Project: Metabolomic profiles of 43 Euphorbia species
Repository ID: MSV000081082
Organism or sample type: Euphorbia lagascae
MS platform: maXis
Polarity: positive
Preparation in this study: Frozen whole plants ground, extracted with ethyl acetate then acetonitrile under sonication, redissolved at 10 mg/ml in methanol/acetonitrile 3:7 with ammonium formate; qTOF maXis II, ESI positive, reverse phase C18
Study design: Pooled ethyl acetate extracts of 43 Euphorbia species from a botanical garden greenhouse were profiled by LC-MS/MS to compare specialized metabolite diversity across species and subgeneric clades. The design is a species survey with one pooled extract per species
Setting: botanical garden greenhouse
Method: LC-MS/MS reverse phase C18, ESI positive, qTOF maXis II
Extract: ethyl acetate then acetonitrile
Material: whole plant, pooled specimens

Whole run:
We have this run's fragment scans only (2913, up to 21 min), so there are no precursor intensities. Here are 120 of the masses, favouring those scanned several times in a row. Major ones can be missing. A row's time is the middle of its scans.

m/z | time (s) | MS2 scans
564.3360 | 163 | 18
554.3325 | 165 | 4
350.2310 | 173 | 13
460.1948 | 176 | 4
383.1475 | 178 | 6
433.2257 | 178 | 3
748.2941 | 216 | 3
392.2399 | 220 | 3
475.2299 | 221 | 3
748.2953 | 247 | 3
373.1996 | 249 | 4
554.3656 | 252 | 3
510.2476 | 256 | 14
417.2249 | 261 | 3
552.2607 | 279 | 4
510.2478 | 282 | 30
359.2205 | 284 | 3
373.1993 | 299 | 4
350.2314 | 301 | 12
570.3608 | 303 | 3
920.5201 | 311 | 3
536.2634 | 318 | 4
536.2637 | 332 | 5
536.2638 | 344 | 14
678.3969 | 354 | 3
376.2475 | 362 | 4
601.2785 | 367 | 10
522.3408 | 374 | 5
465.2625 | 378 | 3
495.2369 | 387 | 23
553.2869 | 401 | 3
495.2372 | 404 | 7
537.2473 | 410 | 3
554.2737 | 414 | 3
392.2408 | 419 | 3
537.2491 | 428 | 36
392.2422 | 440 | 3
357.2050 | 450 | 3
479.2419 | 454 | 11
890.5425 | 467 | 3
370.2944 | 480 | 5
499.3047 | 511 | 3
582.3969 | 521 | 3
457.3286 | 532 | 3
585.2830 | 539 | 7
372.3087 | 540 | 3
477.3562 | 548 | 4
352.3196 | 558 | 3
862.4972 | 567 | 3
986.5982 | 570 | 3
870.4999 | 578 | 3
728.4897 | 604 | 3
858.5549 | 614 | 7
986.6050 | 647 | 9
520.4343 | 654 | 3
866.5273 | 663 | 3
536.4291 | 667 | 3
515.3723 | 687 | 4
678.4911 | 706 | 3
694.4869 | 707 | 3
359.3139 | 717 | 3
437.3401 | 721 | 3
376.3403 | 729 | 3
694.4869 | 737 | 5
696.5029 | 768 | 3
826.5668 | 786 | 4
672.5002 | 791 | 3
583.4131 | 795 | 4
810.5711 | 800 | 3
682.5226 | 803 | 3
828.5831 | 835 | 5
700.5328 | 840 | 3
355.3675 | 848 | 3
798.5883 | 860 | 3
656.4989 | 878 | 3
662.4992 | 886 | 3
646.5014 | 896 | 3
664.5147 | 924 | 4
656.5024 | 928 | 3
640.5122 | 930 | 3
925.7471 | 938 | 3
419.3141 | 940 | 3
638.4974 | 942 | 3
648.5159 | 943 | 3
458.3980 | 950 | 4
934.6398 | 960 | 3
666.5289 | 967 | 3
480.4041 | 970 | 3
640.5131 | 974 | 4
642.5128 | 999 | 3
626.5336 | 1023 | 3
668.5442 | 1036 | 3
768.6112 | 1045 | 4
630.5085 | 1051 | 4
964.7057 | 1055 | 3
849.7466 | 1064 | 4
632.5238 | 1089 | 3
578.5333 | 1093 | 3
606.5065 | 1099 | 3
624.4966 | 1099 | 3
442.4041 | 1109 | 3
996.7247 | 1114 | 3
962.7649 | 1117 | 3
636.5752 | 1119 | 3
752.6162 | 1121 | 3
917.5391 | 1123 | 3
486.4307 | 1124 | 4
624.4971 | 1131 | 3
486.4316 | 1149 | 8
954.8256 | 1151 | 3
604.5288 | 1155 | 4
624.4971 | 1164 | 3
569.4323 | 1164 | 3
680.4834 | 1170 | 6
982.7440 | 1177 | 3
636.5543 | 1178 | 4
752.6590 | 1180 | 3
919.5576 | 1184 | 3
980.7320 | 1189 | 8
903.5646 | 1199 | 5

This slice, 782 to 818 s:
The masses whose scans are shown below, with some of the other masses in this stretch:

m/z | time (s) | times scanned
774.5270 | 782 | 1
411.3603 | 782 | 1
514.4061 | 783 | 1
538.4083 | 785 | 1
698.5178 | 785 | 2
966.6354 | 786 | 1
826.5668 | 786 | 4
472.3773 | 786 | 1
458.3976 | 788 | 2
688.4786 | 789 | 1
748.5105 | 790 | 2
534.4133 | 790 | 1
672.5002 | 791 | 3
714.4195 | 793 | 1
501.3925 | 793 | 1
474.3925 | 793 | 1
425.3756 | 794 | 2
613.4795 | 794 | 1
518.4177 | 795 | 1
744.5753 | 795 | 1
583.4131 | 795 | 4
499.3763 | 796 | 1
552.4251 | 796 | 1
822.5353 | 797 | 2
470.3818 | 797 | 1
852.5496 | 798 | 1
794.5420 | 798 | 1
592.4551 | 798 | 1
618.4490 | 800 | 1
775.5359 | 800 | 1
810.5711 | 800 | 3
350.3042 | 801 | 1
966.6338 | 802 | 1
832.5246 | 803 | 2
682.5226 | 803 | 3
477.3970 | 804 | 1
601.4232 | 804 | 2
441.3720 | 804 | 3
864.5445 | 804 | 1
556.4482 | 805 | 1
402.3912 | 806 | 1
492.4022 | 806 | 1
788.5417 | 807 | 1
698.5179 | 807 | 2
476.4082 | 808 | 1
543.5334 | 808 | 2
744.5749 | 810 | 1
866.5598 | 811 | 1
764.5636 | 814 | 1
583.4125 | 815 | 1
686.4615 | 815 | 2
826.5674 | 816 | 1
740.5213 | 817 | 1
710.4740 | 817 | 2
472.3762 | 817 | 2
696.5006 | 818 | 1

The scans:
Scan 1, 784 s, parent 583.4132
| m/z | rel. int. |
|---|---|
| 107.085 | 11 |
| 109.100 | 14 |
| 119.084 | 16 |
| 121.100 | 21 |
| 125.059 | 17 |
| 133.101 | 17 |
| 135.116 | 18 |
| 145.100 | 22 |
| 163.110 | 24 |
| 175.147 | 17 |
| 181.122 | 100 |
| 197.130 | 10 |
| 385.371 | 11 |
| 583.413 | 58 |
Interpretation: Composition C40H55O3+; not identified further. Confidence 0.97. Class: Prenol lipids.
Peaks: 107.085 = C8H11+; 109.100 = C8H13+; 119.084 = C9H11+; 125.059 = C7H9O2+; 145.100 = C11H13+; 163.110 = C11H15O+; 175.147 = C13H19+; 181.122 = C11H17O2+; 197.130 = C15H17+; 583.413 = precursor

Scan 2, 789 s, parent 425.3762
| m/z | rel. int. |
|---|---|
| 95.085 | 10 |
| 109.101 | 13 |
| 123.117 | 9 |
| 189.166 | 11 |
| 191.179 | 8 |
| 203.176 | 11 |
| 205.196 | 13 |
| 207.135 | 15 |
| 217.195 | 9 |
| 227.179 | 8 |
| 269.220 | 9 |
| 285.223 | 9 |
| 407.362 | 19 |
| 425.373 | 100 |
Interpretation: Composition C30H49O+; not identified further.

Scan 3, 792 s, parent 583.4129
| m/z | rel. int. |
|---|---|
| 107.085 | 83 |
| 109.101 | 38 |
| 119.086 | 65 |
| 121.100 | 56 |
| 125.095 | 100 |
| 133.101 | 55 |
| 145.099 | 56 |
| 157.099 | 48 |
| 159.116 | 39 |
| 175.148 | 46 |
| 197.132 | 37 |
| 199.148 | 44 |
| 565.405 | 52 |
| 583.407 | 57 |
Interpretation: Ion formula probably C40H55O3+. A better scan would help confirm this. Confidence 0.86.
Peaks: 107.085 = C8H11+; 109.101 = C8H13+; 125.095 = C8H13O+; 145.099 = C11H13+; 159.116 = C12H15+; 197.132 = C15H17+; 583.407 = precursor

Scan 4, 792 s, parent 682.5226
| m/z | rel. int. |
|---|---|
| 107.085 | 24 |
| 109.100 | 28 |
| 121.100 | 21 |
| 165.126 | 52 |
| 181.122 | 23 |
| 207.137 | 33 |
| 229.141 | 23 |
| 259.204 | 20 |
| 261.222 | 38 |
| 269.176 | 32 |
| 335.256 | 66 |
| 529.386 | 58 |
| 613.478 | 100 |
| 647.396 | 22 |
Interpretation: Ion formula probably C39H72NO8+. Confidence 0.89.
Peaks: 107.085 = C8H11+; 109.100 = C8H13+; 165.126 = C11H17O+; 181.122 = C11H17O2+; 207.137 = C13H19O2+; 229.141 = C12H21O4+; 259.204 = C18H27O+; 269.176 = C18H23NO+•; 335.256 = C21H35O3+

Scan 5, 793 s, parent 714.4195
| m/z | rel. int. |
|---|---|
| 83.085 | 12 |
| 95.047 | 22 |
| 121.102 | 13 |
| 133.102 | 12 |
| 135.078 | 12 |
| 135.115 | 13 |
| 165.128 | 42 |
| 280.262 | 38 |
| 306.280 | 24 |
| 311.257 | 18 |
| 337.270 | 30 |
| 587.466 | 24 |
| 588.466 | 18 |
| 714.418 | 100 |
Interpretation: Fragments with one fitting formula: 83.085 C6H11+.

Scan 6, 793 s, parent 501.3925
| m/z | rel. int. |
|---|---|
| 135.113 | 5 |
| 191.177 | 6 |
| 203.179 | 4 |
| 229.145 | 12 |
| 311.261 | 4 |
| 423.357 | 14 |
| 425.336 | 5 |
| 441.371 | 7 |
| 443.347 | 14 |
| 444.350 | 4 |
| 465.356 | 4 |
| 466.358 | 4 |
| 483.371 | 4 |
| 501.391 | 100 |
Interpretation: Ion formula probably C32H53O4+.

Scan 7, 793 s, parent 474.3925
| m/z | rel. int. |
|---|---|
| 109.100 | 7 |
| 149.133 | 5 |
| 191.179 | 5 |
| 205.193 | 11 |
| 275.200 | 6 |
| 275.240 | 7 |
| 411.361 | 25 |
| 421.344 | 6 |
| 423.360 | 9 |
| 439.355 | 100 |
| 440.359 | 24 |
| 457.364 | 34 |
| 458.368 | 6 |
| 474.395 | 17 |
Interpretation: Composition C30H52NO3+; not identified further. Confidence 1.00.
Peaks: 109.100 = C8H13+; 205.193 = C15H25+; 411.361 = C29H47O+ loss of CH5NO2; 421.344 = C30H45O+ loss of 2 H2O + NH3; 439.355 = C30H47O2+ loss of H2O + NH3; 457.364 = C30H49O3+ loss of NH3; 474.395 = precursor

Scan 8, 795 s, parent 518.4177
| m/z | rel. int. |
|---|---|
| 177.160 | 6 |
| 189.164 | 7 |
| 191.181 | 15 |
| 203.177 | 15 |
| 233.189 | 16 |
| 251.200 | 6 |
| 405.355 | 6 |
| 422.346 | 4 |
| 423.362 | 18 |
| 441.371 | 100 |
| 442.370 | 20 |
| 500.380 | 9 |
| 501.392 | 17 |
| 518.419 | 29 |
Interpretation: Composition C32H56NO4+; not identified further. Confidence 0.93.
Peaks: 203.177 = C15H23+; 233.189 = C16H25O+; 251.200 = C16H27O2+; 441.371 = C30H49O2+ loss of C2H7NO2; 501.392 = C32H53O4+ loss of NH3; 518.419 = precursor

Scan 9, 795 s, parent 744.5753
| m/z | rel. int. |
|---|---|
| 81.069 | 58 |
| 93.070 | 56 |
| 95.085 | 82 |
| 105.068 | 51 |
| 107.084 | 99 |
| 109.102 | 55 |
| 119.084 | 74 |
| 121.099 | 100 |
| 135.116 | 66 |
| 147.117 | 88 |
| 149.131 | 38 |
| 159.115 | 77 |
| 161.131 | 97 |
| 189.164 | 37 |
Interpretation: Ion formula probably C45H78NO7+. Confidence 0.67.
Peaks: 81.069 = C6H9+; 93.070 = C7H9+; 95.085 = C7H11+; 105.068 = C8H9+; 107.084 = C8H11+; 119.084 = C9H11+; 159.115 = C12H15+

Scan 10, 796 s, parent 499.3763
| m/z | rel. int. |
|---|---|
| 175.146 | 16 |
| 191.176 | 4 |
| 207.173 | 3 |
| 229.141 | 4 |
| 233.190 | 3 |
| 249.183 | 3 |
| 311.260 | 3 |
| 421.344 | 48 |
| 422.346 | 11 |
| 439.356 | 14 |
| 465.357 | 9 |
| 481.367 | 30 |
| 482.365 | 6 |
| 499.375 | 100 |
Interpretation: Ion formula probably C32H51O4+. May be an in-source fragment. Confidence 0.89.
Peaks: 175.146 = C13H19+; 207.173 = C14H23O+; 229.141 = C12H21O4+; 249.183 = C16H25O2+; 421.344 = C30H45O+ loss of C2H6O3; 439.356 = C30H47O2+ loss of C2H4O2; 499.375 = precursor

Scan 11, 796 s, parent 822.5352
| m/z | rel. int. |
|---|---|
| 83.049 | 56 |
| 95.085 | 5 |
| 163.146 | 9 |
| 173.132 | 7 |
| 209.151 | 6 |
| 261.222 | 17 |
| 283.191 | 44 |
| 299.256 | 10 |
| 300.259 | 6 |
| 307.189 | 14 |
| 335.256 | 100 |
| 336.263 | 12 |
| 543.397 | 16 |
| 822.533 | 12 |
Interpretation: Fragments with one fitting formula: 173.132 C13H17+, 95.085 C7H11+, 83.049 C5H7O+.

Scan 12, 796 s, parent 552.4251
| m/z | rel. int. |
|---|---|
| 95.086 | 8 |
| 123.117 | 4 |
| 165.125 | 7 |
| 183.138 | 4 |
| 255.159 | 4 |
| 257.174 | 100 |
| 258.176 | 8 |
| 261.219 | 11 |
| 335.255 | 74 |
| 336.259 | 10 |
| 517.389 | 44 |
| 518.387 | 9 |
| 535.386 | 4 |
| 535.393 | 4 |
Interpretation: Ion formula probably C32H58NO6+.
Peaks: 257.174 = C14H25O4+; 261.219 = C18H29O+; 335.255 = C21H35O3+; 535.393 = C32H55O6+ loss of NH3

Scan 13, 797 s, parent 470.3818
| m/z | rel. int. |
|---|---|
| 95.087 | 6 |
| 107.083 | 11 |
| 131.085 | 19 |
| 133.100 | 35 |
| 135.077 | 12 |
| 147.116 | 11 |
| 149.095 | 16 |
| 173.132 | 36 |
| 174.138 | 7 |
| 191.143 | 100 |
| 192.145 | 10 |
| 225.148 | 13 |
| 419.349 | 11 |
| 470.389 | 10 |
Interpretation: Tentative formulas, best first: C27H52NO5+ 0.78. If C27H52NO5+: fragment formulas: 225.148 C13H21O3+, 191.143 C13H19O+, 173.132 C13H17+, 149.095 C10H13O+, 131.085 C10H11+.

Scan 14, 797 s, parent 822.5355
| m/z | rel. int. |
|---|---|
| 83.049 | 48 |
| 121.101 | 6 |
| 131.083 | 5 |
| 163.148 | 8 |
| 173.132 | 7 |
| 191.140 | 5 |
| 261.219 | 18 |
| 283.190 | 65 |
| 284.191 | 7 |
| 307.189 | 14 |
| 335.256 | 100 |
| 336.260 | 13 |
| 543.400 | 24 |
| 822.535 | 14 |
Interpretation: Fragments with one fitting formula: 173.132 C13H17+, 163.148 C12H19+, 83.049 C5H7O+.

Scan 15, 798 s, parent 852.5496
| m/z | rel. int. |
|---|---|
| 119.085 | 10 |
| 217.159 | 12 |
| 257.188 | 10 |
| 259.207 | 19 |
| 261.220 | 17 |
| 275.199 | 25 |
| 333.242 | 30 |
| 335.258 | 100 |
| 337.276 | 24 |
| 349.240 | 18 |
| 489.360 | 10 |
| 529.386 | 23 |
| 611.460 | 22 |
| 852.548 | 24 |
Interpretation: Fragments with one fitting formula: 119.085 C9H11+.

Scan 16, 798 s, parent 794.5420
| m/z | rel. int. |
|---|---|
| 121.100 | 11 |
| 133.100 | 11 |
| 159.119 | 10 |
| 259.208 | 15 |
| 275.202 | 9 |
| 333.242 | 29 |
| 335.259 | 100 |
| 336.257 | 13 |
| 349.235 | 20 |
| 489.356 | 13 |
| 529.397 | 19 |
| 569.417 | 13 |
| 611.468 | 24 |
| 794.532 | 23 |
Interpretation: Unassigned.

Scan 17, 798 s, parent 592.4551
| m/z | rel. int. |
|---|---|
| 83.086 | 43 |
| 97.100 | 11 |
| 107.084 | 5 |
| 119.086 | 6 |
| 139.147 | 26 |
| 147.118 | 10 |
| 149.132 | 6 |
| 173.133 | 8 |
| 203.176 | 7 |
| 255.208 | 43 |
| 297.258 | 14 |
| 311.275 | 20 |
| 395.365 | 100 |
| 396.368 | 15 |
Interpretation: Fragments with one fitting formula: 139.147 C10H19+, 97.100 C7H13+.

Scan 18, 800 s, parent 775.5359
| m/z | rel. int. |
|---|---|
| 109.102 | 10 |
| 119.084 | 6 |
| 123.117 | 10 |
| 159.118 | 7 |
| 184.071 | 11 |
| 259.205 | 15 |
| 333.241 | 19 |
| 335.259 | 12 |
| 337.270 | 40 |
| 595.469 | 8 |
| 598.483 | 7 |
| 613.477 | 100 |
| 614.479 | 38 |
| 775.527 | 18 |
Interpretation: Fragments with one fitting formula: 123.117 C9H15+, 119.084 C9H11+.

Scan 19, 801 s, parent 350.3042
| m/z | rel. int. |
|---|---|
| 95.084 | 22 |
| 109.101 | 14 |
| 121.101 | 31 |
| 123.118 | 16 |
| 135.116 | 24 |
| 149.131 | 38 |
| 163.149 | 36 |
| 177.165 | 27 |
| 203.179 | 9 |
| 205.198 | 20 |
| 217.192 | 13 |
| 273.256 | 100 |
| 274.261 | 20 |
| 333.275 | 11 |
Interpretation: C22H40NO2+; most likely C22H36O2 as [M+NH4]+. No structure assigned. Confidence 0.92. Class: Prenol lipids.
Peaks: 95.084 = C7H11+; 109.101 = C8H13+; 203.179 = C15H23+ loss of C7H17NO2; 217.192 = C16H25+ loss of C6H15NO2; 273.256 = C20H33+ loss of C2H7NO2; 333.275 = C22H37O2+ loss of NH3

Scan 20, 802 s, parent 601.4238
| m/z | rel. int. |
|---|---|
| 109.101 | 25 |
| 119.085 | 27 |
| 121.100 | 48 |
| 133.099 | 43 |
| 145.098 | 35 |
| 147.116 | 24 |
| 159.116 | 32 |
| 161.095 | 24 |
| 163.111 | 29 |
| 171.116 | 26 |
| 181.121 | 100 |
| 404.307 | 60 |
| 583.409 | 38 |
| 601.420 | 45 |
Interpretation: Composition C40H57O4+; not identified further. Confidence 1.00.
Peaks: 109.101 = C8H13+; 119.085 = C9H11+; 159.116 = C12H15+; 161.095 = C11H13O+; 163.111 = C11H15O+; 171.116 = C13H15+; 181.121 = C11H17O2+; 583.409 = C40H55O3+ loss of H2O; 601.420 = precursor

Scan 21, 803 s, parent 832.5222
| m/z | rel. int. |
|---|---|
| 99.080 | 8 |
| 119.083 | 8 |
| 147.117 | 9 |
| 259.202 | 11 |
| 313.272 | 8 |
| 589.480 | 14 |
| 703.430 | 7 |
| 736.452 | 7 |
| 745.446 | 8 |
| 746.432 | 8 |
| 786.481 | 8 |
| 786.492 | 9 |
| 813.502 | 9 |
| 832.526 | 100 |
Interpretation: Fragments with one fitting formula: 99.080 C6H11O+.

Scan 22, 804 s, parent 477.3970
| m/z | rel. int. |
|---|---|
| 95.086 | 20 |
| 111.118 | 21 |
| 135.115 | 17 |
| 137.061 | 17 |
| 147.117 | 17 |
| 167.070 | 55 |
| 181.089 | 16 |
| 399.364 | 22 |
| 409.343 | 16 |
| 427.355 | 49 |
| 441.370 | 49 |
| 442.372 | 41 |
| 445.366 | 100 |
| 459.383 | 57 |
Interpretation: Precursor loses H2O to 459.383. Fragments with one fitting formula: 95.086 C7H11+.

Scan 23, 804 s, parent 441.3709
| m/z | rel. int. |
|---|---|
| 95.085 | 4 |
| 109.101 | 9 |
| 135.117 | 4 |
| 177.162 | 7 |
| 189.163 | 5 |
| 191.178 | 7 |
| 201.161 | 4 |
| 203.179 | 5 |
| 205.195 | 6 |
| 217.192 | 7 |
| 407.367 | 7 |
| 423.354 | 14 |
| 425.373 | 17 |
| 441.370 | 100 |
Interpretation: Composition C30H49O2+; not identified further. Confidence 1.00.
Peaks: 95.085 = C7H11+; 109.101 = C8H13+; 177.162 = C13H21+; 189.163 = C14H21+; 191.178 = C14H23+; 203.179 = C15H23+; 217.192 = C16H25+; 441.370 = precursor

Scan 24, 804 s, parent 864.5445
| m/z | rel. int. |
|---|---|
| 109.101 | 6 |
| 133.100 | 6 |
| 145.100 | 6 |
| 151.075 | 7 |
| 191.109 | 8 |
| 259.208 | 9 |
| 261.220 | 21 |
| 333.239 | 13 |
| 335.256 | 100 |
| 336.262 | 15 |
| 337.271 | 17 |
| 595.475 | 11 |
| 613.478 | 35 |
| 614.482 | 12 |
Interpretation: Fragments with one fitting formula: 145.100 C11H13+, 109.101 C8H13+.

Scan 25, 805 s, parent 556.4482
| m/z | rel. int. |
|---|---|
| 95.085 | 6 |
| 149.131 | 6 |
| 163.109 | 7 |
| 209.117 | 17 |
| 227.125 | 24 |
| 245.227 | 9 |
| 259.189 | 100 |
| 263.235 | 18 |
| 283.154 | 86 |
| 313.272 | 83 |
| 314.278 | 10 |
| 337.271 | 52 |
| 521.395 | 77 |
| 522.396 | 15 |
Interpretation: Fragments with one fitting formula: 95.085 C7H11+.

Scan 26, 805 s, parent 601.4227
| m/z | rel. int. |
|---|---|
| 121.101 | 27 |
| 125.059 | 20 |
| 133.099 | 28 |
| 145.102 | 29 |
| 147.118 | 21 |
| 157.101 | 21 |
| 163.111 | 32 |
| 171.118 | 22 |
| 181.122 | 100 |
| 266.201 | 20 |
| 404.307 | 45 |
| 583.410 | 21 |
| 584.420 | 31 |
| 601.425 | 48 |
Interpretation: Composition C40H57O4+; not identified further. Confidence 1.00. Class: Prenol lipids.
Peaks: 125.059 = C7H9O2+; 157.101 = C12H13+; 163.111 = C11H15O+; 181.122 = C11H17O2+; 266.201 = C20H26+•; 583.410 = C40H55O3+ loss of H2O; 584.420 = C40H56O3+•; 601.425 = precursor

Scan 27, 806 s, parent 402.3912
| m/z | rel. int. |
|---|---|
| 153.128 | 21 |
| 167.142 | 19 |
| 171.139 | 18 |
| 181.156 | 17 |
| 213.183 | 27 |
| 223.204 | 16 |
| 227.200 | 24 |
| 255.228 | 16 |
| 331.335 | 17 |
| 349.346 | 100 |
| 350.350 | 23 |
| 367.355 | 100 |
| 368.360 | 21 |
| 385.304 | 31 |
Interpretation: C24H52NO3+; most likely C24H48O3 as [M+NH4]+. No structure assigned.

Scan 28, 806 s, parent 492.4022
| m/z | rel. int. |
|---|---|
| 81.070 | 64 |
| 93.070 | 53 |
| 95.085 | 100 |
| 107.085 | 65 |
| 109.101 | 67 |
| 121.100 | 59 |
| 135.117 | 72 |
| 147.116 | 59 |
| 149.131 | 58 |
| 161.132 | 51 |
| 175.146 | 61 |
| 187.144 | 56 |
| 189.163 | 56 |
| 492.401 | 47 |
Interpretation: Composition C30H54NO4+; not identified further. Confidence 0.95. Class: Prenol lipids.
Peaks: 81.070 = C6H9+; 93.070 = C7H9+; 95.085 = C7H11+; 107.085 = C8H11+; 109.101 = C8H13+; 175.146 = C13H19+; 189.163 = C14H21+; 492.401 = precursor

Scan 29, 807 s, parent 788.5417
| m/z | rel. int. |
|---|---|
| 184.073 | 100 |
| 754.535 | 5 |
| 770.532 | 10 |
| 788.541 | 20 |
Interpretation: Likely the lipid PS 36:2 (C42H78NO10P, [M+H]+). Confidence 0.82.
Peaks: 184.073 = C5H15NO4P+; 788.541 = precursor

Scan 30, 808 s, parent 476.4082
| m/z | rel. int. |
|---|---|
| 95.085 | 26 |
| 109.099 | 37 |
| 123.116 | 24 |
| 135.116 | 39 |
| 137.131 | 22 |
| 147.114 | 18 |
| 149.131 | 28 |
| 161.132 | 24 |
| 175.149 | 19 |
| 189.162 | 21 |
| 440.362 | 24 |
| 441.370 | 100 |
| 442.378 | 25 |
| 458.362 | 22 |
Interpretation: Composition C30H54NO3+; not identified further. Confidence 0.95.
Ranked candidates for C30H50O3 [M+NH4]+: C=C1C(=CC=C2CCCC3(C)C2CCC3C(C)CCCCC(O)(CC)CC)CC(O)CC1O: 0.20; CC1(C)CCC2(C=O)CCC3(C)C(C(O)CC4C5(C)CCC(O)C(C)(C)C5CCC43C)C2C1: 0.04; none of these: 0.76
Peaks: 95.085 = C7H11+; 123.116 = C9H15+; 137.131 = C10H17+; 189.162 = C14H21+; 440.362 = C30H48O2+•; 441.370 = C30H49O2+ loss of H2O + NH3; 442.378 = C30H50O2+•

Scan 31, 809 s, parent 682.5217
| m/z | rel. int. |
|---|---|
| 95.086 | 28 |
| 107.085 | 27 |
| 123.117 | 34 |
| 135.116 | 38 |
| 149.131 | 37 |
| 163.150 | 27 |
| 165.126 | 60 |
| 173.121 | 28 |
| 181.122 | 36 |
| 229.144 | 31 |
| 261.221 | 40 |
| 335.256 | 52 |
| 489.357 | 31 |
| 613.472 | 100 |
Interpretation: Ion formula probably C39H72NO8+. A better scan would help confirm this. Confidence 0.84.
Peaks: 107.085 = C8H11+; 123.117 = C9H15+; 165.126 = C11H17O+; 181.122 = C11H17O2+; 229.144 = C15H19NO+•; 335.256 = C21H35O3+

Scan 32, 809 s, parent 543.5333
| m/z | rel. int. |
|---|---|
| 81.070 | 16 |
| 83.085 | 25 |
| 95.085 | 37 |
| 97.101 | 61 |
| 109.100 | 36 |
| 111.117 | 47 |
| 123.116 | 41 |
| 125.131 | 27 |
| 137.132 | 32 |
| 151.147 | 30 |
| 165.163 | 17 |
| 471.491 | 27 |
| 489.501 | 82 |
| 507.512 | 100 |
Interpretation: Composition C34H71O4+; not identified further. Confidence 0.99.
Peaks: 81.070 = C6H9+; 83.085 = C6H11+; 95.085 = C7H11+; 97.101 = C7H13+; 109.100 = C8H13+; 111.117 = C8H15+; 123.116 = C9H15+; 125.131 = C9H17+; 137.132 = C10H17+; 151.147 = C11H19+; 165.163 = C12H21+; 471.491 = C34H63+; 489.501 = C34H65O+ loss of 3 H2O; 507.512 = C34H67O2+ loss of 2 H2O

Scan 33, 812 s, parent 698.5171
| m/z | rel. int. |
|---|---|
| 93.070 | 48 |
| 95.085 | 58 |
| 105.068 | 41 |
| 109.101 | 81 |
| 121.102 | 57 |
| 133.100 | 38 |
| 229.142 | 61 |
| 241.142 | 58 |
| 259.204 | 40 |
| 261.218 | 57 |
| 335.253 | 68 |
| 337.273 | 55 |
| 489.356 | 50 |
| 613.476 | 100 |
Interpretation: Fragments with one fitting formula: 109.101 C8H13+, 105.068 C8H9+, 95.085 C7H11+, 93.070 C7H9+.

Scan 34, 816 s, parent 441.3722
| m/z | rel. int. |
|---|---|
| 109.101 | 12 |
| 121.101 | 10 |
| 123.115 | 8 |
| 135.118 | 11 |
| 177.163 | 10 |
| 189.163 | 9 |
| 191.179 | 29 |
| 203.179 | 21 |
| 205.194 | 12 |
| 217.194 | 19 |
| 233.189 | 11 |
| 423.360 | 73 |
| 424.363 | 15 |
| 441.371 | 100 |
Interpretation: Composition C30H49O2+; not identified further. Confidence 1.00.
Peaks: 109.101 = C8H13+; 123.115 = C9H15+; 177.163 = C13H21+; 189.163 = C14H21+; 191.179 = C14H23+; 205.194 = C15H25+; 217.194 = C16H25+; 233.189 = C16H25O+; 423.360 = C30H47O+ loss of H2O; 441.371 = precursor

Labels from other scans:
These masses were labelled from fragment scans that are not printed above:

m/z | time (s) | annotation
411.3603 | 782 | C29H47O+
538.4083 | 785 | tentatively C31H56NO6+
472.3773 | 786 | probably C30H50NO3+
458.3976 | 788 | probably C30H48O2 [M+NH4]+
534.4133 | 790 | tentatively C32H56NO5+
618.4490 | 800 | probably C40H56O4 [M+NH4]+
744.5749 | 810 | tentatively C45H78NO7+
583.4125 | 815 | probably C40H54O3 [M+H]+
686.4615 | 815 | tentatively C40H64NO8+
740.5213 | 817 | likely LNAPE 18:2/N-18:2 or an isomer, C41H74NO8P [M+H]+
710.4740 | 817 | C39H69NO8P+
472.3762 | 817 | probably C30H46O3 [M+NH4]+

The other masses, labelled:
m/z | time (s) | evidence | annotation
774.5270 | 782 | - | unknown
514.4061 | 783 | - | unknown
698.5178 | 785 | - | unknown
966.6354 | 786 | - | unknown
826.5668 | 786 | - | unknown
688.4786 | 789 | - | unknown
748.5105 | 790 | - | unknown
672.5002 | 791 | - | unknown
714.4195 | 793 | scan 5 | unknown
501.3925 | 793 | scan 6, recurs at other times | tentatively C32H53O4+ (perhaps background, or a peak's tail)
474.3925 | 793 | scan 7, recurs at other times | C30H52NO3+ (perhaps background, or a peak's tail)
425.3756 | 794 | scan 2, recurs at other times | probably C30H49O+ (perhaps background, or a peak's tail)
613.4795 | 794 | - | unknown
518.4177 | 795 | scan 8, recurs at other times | C32H56NO4+ (perhaps background, or a peak's tail)
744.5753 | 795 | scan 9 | tentatively C45H78NO7+
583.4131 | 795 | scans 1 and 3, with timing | probably [M+H-H2O]+ of the molecule that gives 618.4490 (C40H56O4)
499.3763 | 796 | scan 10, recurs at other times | tentatively C32H51O4+ (perhaps background, or a peak's tail)
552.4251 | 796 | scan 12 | tentatively C32H58NO6+
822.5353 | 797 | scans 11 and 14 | unknown
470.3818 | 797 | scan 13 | unknown
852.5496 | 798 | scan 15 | unknown
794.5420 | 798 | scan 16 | unknown
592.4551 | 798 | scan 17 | unknown
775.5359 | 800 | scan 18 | unknown
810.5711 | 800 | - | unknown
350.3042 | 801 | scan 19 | probably C22H36O2 [M+NH4]+
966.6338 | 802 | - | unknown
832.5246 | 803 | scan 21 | unknown
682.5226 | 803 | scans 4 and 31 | tentatively C39H72NO8+
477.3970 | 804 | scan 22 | unknown
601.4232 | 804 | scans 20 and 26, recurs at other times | C40H57O4+ (perhaps background, or a peak's tail)
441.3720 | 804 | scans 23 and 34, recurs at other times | C30H49O2+ (perhaps background, or a peak's tail)
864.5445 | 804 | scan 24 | unknown
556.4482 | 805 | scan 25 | unknown
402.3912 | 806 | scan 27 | probably C24H48O3 [M+NH4]+
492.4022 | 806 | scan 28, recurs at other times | C30H54NO4+ (perhaps background, or a peak's tail)
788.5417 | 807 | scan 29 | likely PS 36:2, C42H78NO10P [M+H]+
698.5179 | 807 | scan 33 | unknown
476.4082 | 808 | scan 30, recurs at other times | C30H54NO3+ (perhaps background, or a peak's tail)
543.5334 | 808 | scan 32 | C34H71O4+
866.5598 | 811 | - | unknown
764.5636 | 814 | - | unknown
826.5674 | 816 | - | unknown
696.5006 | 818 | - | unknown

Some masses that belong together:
- At 800 s, 2 masses probably come from one molecule, C40H56O4: 618.4490 [M+NH4]+ and 583.4131 [M+H-H2O]+.